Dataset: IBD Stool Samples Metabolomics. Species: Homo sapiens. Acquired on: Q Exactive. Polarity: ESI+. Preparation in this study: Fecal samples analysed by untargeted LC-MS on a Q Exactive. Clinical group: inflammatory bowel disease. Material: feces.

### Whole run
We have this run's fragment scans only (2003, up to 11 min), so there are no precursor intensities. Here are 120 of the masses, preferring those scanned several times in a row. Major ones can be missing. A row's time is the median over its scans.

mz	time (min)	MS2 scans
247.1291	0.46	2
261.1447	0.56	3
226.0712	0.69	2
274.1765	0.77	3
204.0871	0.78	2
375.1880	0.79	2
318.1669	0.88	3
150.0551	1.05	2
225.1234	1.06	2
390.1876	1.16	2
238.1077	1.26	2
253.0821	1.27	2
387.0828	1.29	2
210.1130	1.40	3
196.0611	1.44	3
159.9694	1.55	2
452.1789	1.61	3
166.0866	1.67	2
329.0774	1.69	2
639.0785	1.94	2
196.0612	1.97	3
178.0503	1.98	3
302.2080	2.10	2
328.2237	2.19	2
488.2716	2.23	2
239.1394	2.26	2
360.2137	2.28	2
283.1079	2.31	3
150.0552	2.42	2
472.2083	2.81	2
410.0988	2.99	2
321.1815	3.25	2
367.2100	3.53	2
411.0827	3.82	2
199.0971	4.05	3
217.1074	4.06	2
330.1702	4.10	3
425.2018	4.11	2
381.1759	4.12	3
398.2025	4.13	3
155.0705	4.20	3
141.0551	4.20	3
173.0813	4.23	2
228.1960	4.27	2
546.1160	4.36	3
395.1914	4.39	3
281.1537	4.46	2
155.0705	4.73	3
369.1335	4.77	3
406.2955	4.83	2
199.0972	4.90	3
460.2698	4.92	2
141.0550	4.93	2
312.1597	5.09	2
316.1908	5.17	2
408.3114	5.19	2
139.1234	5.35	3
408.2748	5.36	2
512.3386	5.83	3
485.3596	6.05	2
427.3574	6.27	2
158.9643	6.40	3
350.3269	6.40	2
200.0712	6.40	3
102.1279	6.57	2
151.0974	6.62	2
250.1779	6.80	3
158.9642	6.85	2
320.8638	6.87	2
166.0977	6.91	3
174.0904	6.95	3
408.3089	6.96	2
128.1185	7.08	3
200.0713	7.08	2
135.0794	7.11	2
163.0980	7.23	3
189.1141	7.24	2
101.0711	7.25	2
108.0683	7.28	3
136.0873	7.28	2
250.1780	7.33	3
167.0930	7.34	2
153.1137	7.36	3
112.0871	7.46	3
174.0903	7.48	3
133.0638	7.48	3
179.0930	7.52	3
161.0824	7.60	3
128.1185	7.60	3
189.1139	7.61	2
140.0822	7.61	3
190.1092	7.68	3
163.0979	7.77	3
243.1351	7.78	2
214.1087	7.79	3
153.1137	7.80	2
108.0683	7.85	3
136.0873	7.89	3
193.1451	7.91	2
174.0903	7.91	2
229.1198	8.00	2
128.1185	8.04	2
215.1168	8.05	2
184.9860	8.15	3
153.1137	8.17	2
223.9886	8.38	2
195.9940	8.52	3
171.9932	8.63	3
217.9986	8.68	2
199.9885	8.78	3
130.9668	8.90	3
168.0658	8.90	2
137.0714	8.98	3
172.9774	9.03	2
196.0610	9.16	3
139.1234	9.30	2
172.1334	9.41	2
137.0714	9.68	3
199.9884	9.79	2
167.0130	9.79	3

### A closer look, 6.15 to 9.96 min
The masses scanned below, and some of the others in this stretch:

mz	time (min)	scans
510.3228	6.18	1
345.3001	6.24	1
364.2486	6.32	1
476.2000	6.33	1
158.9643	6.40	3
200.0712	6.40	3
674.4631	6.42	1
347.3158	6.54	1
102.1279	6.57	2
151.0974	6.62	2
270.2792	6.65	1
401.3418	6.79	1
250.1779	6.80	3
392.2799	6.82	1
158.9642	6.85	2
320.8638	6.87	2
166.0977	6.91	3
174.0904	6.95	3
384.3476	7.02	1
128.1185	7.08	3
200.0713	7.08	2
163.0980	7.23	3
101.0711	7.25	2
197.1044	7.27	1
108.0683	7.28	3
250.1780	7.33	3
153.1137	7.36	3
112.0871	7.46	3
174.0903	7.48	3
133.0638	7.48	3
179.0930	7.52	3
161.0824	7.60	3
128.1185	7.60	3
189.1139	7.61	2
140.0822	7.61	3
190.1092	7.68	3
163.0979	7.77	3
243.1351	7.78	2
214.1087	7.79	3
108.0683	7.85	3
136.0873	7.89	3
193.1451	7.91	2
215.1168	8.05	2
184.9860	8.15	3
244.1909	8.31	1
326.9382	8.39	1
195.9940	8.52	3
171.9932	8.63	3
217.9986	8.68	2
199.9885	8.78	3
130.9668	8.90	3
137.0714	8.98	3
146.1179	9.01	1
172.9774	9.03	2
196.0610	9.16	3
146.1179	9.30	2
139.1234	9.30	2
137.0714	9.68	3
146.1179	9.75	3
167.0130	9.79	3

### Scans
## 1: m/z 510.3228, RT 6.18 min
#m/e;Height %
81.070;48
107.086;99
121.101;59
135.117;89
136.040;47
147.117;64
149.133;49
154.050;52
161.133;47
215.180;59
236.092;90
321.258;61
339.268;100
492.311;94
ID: Best ion formula, uncertain: C31H44NO5+.
Candidates for C31H45NO6 [M+H-H2O]+, with the chance of each:
- CC(CCC(=O)Nc1ccc(O)c(C(=O)O)c1)C1CCC2C3CCC4CC(O)CCC4(C)C3CC(O)C12C (in silico): 20%
- none of these: 80%
Peak formulas, by exact mass:
- 81.070 C6H9+
- 107.086 C8H11+
- 121.101 C9H13+
- 135.117 C10H15+
- 136.040 C7H6NO2+
- 147.117 C11H15+
- 149.133 C11H17+
- 154.050 C7H8NO3+
- 161.133 C12H17+
- 215.180 C16H23+
- 236.092 C12H14NO4+
- 321.258 C24H33+
- 339.268 C24H35O+
- 492.311 C31H42NO4+ loss of H2O

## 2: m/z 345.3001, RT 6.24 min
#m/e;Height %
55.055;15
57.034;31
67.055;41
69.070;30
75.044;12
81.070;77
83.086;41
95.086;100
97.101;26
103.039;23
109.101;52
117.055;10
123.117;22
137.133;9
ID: C20H41O4+; most likely C20H40O4 as [M+H]+. No structure assigned. Likely class: Glycerolipids.
Candidates for C20H40O4 [M+H]+, with the chance of each:
- 3-[(Z)-2-methoxyhexadec-4-enoxy]propane-1,2-diol, CCCCCCCCCCCC=CCC(COCC(O)CO)OC: 24%
- none of these: 76%
Peak formulas, by exact mass:
- 55.055 C4H7+
- 57.034 C3H5O+
- 67.055 C5H7+
- 69.070 C5H9+
- 75.044 C3H7O2+
- 81.070 C6H9+
- 83.086 C6H11+
- 95.086 C7H11+
- 97.101 C7H13+
- 103.039 C4H7O3+
- 109.101 C8H13+
- 117.055 C5H9O3+
- 123.117 C9H15+
- 137.133 C10H17+

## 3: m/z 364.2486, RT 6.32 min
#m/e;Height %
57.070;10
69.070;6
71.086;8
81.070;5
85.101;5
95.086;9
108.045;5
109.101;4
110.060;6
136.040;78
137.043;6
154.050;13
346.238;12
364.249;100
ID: The ion is C21H34NO4+. Likely class: Benzene and substituted derivatives.
Peak formulas, by exact mass:
- 57.070 C4H9+
- 69.070 C5H9+
- 71.086 C5H11+
- 81.070 C6H9+
- 85.101 C6H13+
- 95.086 C7H11+
- 108.045 C6H6NO+
- 109.101 C8H13+
- 110.060 C6H8NO+
- 136.040 C7H6NO2+
- 154.050 C7H8NO3+
- 346.238 C21H32NO3+ loss of H2O
- 364.249 C21H34NO4+ precursor

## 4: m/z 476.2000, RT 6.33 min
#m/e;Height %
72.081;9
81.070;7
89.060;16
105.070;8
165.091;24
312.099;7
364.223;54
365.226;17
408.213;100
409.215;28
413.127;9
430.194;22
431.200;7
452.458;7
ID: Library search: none. Formula: undetermined. Losses from the precursor: CH2O2 to 430.194. Low-mass fragments fit 105.070 C8H9+, 89.060 C4H9O2+, 81.070 C6H9+, 72.081 C4H10N+.

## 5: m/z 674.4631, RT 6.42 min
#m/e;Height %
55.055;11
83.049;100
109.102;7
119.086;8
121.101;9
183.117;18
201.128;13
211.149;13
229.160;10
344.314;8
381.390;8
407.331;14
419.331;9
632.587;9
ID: C39H64NO8+; most likely C39H60O8 as [M+NH4]+. No structure assigned. A better scan would help confirm this.
Candidates for C39H60O8 [M+NH4]+, with the chance of each:
- CC=CC(=O)OCC12C(O)CC3(C)C(=CCC4C5(C)CCC(O)C(C)(COC(=O)C(C)=CC)C5CCC43C)C1CC(C)(C)C(O)C2O: 5%
- CC=C(C)C(=O)OC1C(O)C(C)(C)CC2C3=CCC4C5(C)CCC(O)C(C)(C)C5CCC4(C)C3(C)CC(OC(C)=O)C21COC(C)=O: 4%
- CC=C(C)C(=O)OC1C(OC(C)=O)C2(CO)C(OC(C)=O)CC3(C)C(=CCC4C5(C)CCC(O)C(C)(C)C5CCC43C)C2CC1(C)C (in silico): 4%
- CC=C(C)C(=O)OC1C(OC(=O)C(C)=CC)C2(CO)C(CC1(C)C)C1=CCC3C4(C)CCC(O)C(C)C4CCC3(C)C1(C)C(O)C2O: 3%
- none of these: 84%
Peak formulas, by exact mass:
- 55.055 C4H7+
- 83.049 C5H7O+
- 109.102 C8H13+
- 119.086 C9H11+
- 121.101 C9H13+
- 183.117 C14H15+
- 201.128 C14H17O+
- 211.149 C16H19+
- 229.160 C16H21O+
- 407.331 C29H43O+
- 419.331 C30H43O+

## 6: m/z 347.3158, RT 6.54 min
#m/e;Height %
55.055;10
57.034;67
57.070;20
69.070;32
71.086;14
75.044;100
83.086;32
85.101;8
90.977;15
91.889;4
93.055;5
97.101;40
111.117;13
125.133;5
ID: C20H43O4+; most likely C20H42O4 as [M+H]+. No structure assigned.
Candidates for C20H42O4 [M+H]+, with the chance of each:
- 3-(2-hydroxyheptadecoxy)propane-1,2-diol, CCCCCCCCCCCCCCCC(O)COCC(O)CO: 5%
- 1-O-(2R-methoxy-hexadecyl)-glycerol, CCCCCCCCCCCCCCC(COCC(O)CO)OC: 5%
- none of these: 90%
Peak formulas, by exact mass:
- 55.055 C4H7+
- 57.034 C3H5O+
- 57.070 C4H9+
- 69.070 C5H9+
- 71.086 C5H11+
- 75.044 C3H7O2+
- 83.086 C6H11+
- 85.101 C6H13+
- 93.055 C3H9O3+
- 97.101 C7H13+
- 111.117 C8H15+
- 125.133 C9H17+

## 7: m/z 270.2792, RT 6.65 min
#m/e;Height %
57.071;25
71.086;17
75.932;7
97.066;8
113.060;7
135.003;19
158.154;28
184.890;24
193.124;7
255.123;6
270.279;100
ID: C17H36NO+; most likely C17H35NO as [M+H]+. No structure assigned.
Candidates for C17H35NO [M+H]+, with the chance of each:
- N-octylnonanamide, CCCCCCCCNC(=O)CCCCCCCC: 14%
- N,N-bis(2-ethylhexyl)formamide, CCCCC(CC)CN(C=O)CC(CC)CCCC: 12%
- N,N-dioctylformamide, CCCCCCCCN(C=O)CCCCCCCC: 4%
- 7-methyl-N-octyloctanamide, CCCCCCCCNC(=O)CCCCCC(C)C: 4%
- none of these: 66%
Peak formulas, by exact mass:
- 57.071 C4H9+
- 71.086 C5H11+
- 97.066 C6H9O+
- 158.154 C9H20NO+
- 270.279 C17H36NO+ precursor

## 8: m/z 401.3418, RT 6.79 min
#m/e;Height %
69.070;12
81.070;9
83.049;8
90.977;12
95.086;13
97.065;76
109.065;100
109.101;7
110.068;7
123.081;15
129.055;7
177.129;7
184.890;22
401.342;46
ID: C27H45O2+; most likely C27H44O2 as [M+H]+. No structure assigned. Likely class: Steroids and steroid derivatives.
Candidates for C27H44O2 [M+H]+, with the chance of each:
- CC(C)CC(O)CC(C)C1CCC2C3CCC4=CC(=O)CCC4(C)C3CCC12C: 18%
- 3-oxocholest-4-en-26-ol, CC(CO)CCCC(C)C1CCC2C3CCC4=CC(=O)CCC4(C)C3CCC12C: 16%
- 25-Hydroxycholest-4-en-3-one, CC(CCCC(C)(C)O)C1CCC2C3CCC4=CC(=O)CCC4(C)C3CCC12C: 7%
- CC(C)CCC(O)C(C)C1CCC2C3CCC4=CC(=O)CCC4(C)C3CCC12C: 5%
- CC(C)C(O)CCC(C)C1CCC2C3CCC4=CC(=O)CCC4(C)C3CCC12C (in silico): 3%
- none of these: 51%
Peak formulas, by exact mass:
- 69.070 C5H9+
- 81.070 C6H9+
- 83.049 C5H7O+
- 95.086 C7H11+
- 97.065 C6H9O+
- 109.065 C7H9O+
- 109.101 C8H13+
- 123.081 C8H11O+
- 401.342 C27H45O2+ precursor

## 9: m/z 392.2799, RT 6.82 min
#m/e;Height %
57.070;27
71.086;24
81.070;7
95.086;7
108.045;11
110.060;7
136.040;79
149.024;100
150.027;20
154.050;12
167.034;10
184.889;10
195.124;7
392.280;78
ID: The ion is C23H38NO4+. Likely class: Benzene and substituted derivatives.
Peak formulas, by exact mass:
- 57.070 C4H9+
- 71.086 C5H11+
- 81.070 C6H9+
- 95.086 C7H11+
- 108.045 C6H6NO+
- 110.060 C6H8NO+
- 136.040 C7H6NO2+
- 149.024 C8H5O3+
- 154.050 C7H8NO3+
- 167.034 C8H7O4+
- 392.280 C23H38NO4+ precursor

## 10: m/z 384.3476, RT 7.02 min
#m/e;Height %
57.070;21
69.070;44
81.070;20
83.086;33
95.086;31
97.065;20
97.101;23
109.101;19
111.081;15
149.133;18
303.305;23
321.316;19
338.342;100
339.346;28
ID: C23H46NO3+; most likely C23H45NO3 as [M+H]+. No structure assigned.
Peak formulas, by exact mass:
- 57.070 C4H9+
- 69.070 C5H9+
- 81.070 C6H9+
- 83.086 C6H11+
- 95.086 C7H11+
- 97.065 C6H9O+
- 97.101 C7H13+
- 109.101 C8H13+
- 111.081 C7H11O+
- 149.133 C11H17+
- 303.305 C22H39+
- 321.316 C22H41O+ loss of CH5NO2
- 338.342 C22H44NO+ loss of CH2O2

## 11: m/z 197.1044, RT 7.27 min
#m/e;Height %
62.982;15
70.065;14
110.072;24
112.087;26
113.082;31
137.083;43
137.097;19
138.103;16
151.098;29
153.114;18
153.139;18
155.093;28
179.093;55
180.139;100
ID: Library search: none. Formula: undetermined. Losses from the precursor: H2O to 179.093, C2H2O to 155.093, CH2O2 to 151.098, C2H4O2 to 137.083. Low-mass fragments fit 155.093 C6H11N4O+, 153.114 C7H13N4+, 151.098 C7H11N4+, 138.103 C7H12N3+, 137.097 C9H13O+, 137.083 C6H9N4+, 113.082 C4H9N4+, 112.087 C5H10N3+, 110.072 C5H8N3+, 70.065 C4H8N+.

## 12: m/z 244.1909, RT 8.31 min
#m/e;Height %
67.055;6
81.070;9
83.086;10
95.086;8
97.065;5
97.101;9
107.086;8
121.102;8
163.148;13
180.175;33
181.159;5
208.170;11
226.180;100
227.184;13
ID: C13H26NO3+; most likely C13H25NO3 as [M+H]+. No structure assigned. Likely class: Fatty Acyls.
Candidates for C13H25NO3 [M+H]+, with the chance of each:
- 13-amino-13-oxotridecanoic acid, NC(=O)CCCCCCCCCCCC(=O)O (in silico): 21%
- none of these: 79%
Peak formulas, by exact mass:
- 67.055 C5H7+
- 81.070 C6H9+
- 83.086 C6H11+
- 95.086 C7H11+
- 97.065 C6H9O+
- 97.101 C7H13+
- 107.086 C8H11+
- 121.102 C9H13+
- 163.148 C12H19+
- 180.175 C12H22N+ loss of CH2O2 + H2O
- 181.159 C12H21O+ loss of CH5NO2
- 208.170 C13H22NO+ loss of 2 H2O
- 226.180 C13H24NO2+ loss of H2O

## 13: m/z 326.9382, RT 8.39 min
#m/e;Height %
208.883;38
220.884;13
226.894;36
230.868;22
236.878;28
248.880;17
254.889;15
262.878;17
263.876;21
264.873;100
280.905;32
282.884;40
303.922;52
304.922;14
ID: Likely inorganic or metal-containing ion.

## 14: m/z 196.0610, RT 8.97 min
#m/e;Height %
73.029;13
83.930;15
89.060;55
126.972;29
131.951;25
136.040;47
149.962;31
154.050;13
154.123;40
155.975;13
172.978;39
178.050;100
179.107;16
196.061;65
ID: [M+H]+ of C9H9NO4, probably N-Acetyl Mesalazine, CC(=O)Nc1ccc(O)c(C(=O)O)c1.

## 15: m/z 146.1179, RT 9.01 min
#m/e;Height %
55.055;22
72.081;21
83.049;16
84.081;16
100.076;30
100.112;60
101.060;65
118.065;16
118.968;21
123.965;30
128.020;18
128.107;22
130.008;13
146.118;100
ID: The ion is C7H16NO2+.
Peak formulas, by exact mass:
- 55.055 C4H7+ loss of C3H9NO2
- 72.081 C4H10N+ loss of C3H6O2
- 83.049 C5H7O+
- 84.081 C5H10N+ loss of C2H6O2
- 100.076 C5H10NO+ loss of C2H6O
- 100.112 C6H14N+ loss of CH2O2
- 101.060 C5H9O2+ loss of C2H7N
- 128.107 C7H14NO+ loss of H2O
- 146.118 C7H16NO2+ precursor

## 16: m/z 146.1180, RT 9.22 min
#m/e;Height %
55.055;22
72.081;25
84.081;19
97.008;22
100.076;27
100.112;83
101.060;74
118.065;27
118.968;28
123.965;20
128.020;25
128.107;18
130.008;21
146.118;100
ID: The ion is C7H16NO2+.
Peak formulas, by exact mass:
- 55.055 C4H7+ loss of C3H9NO2
- 72.081 C4H10N+ loss of C3H6O2
- 84.081 C5H10N+ loss of C2H6O2
- 100.076 C5H10NO+ loss of C2H6O
- 100.112 C6H14N+ loss of CH2O2
- 101.060 C5H9O2+ loss of C2H7N
- 128.107 C7H14NO+ loss of H2O
- 146.118 C7H16NO2+ precursor

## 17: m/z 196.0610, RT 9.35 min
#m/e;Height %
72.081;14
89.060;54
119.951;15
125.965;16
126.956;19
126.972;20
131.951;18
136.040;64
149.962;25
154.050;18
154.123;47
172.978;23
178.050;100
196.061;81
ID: [M+H]+ of C9H9NO4, probably N-Acetyl Mesalazine, CC(=O)Nc1ccc(O)c(C(=O)O)c1.

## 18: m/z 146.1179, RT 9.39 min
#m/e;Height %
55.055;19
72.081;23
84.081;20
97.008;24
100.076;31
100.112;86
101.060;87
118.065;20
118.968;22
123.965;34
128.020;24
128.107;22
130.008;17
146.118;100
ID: The ion is C7H16NO2+.
Peak formulas, by exact mass:
- 55.055 C4H7+ loss of C3H9NO2
- 72.081 C4H10N+ loss of C3H6O2
- 84.081 C5H10N+ loss of C2H6O2
- 100.076 C5H10NO+ loss of C2H6O
- 100.112 C6H14N+ loss of CH2O2
- 101.060 C5H9O2+ loss of C2H7N
- 128.107 C7H14NO+ loss of H2O
- 146.118 C7H16NO2+ precursor

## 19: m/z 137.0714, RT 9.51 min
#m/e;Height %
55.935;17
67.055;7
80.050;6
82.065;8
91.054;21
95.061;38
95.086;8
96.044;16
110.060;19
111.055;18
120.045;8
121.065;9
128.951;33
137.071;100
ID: The ion is C7H9N2O+.
Peak formulas, by exact mass:
- 67.055 C5H7+ loss of C2H2N2O
- 80.050 C5H6N+ loss of C2H3NO
- 82.065 C5H8N+ loss of C2HNO
- 95.061 C5H7N2+ loss of C2H2O
- 96.044 C5H6NO+ loss of C2H3N
- 110.060 C6H8NO+ loss of HCN
- 111.055 C5H7N2O+ loss of C2H2
- 120.045 C7H6NO+ loss of NH3
- 137.071 C7H9N2O+ precursor

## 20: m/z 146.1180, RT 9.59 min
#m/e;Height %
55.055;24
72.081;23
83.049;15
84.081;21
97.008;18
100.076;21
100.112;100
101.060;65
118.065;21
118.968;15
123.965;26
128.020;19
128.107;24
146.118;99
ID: The ion is C7H16NO2+.
Peak formulas, by exact mass:
- 55.055 C4H7+ loss of C3H9NO2
- 72.081 C4H10N+ loss of C3H6O2
- 83.049 C5H7O+
- 84.081 C5H10N+ loss of C2H6O2
- 100.076 C5H10NO+ loss of C2H6O
- 100.112 C6H14N+ loss of CH2O2
- 101.060 C5H9O2+ loss of C2H7N
- 128.107 C7H14NO+ loss of H2O
- 146.118 C7H16NO2+ precursor

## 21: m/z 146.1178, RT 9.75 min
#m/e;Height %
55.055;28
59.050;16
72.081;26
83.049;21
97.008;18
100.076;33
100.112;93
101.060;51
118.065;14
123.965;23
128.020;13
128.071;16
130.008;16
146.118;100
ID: The ion is C7H16NO2+.
Peak formulas, by exact mass:
- 55.055 C4H7+ loss of C3H9NO2
- 59.050 C3H7O+ loss of C4H9NO
- 72.081 C4H10N+ loss of C3H6O2
- 83.049 C5H7O+
- 100.076 C5H10NO+ loss of C2H6O
- 100.112 C6H14N+ loss of CH2O2
- 101.060 C5H9O2+ loss of C2H7N
- 146.118 C7H16NO2+ precursor

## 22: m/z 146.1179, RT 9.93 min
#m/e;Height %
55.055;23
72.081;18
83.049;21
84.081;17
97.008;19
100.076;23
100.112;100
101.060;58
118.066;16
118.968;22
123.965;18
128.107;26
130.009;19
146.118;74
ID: The ion is C7H16NO2+.
Peak formulas, by exact mass:
- 55.055 C4H7+ loss of C3H9NO2
- 72.081 C4H10N+ loss of C3H6O2
- 83.049 C5H7O+
- 84.081 C5H10N+ loss of C2H6O2
- 100.076 C5H10NO+ loss of C2H6O
- 100.112 C6H14N+ loss of CH2O2
- 101.060 C5H9O2+ loss of C2H7N
- 128.107 C7H14NO+ loss of H2O
- 146.118 C7H16NO2+ precursor

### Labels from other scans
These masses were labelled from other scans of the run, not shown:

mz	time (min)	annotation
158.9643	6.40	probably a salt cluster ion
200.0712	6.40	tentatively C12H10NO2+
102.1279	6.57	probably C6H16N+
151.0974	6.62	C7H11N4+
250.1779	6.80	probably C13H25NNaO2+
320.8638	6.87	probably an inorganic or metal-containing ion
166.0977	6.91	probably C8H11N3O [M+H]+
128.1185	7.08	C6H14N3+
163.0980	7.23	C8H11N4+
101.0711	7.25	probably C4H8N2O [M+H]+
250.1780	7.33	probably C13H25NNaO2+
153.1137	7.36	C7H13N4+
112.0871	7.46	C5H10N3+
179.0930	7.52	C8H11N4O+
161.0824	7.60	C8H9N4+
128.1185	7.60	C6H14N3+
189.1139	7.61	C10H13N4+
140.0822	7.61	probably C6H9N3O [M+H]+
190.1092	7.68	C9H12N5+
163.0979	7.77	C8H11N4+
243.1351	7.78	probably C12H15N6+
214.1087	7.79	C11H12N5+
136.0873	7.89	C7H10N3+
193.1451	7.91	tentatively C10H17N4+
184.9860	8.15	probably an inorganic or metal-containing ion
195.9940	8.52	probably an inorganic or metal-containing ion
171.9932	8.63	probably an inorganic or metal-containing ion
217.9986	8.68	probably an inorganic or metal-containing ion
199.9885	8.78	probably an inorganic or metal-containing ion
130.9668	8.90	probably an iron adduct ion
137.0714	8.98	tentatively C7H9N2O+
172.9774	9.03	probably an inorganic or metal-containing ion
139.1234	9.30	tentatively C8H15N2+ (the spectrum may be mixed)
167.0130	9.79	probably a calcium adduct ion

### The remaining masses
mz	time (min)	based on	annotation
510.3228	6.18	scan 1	tentatively C31H44NO5+
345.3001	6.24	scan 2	probably C20H40O4 [M+H]+
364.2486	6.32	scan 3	C21H34NO4+
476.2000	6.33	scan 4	unknown
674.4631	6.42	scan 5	probably C39H60O8 [M+NH4]+
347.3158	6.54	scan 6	probably C20H42O4 [M+H]+
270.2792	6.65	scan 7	probably C17H35NO [M+H]+
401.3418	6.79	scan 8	probably C27H44O2 [M+H]+
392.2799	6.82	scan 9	C23H38NO4+
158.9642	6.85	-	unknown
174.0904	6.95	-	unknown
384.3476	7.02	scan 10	probably C23H45NO3 [M+H]+
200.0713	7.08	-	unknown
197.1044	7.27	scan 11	unknown
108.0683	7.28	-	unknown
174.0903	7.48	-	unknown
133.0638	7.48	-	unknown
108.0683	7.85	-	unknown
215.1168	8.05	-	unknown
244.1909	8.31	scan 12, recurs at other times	probably C13H25NO3 [M+H]+ (perhaps background, or a peak's tail)
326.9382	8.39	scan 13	probably an inorganic or metal-containing ion
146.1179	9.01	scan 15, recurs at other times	C7H16NO2+ (perhaps background, or a peak's tail)
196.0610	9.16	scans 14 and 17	likely N-Acetyl Mesalazine, C9H9NO4 [M+H]+
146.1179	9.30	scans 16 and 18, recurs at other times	C7H16NO2+ (perhaps background, or a peak's tail)
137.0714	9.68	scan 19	C7H9N2O+
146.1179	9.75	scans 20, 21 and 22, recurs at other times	C7H16NO2+ (perhaps background, or a peak's tail)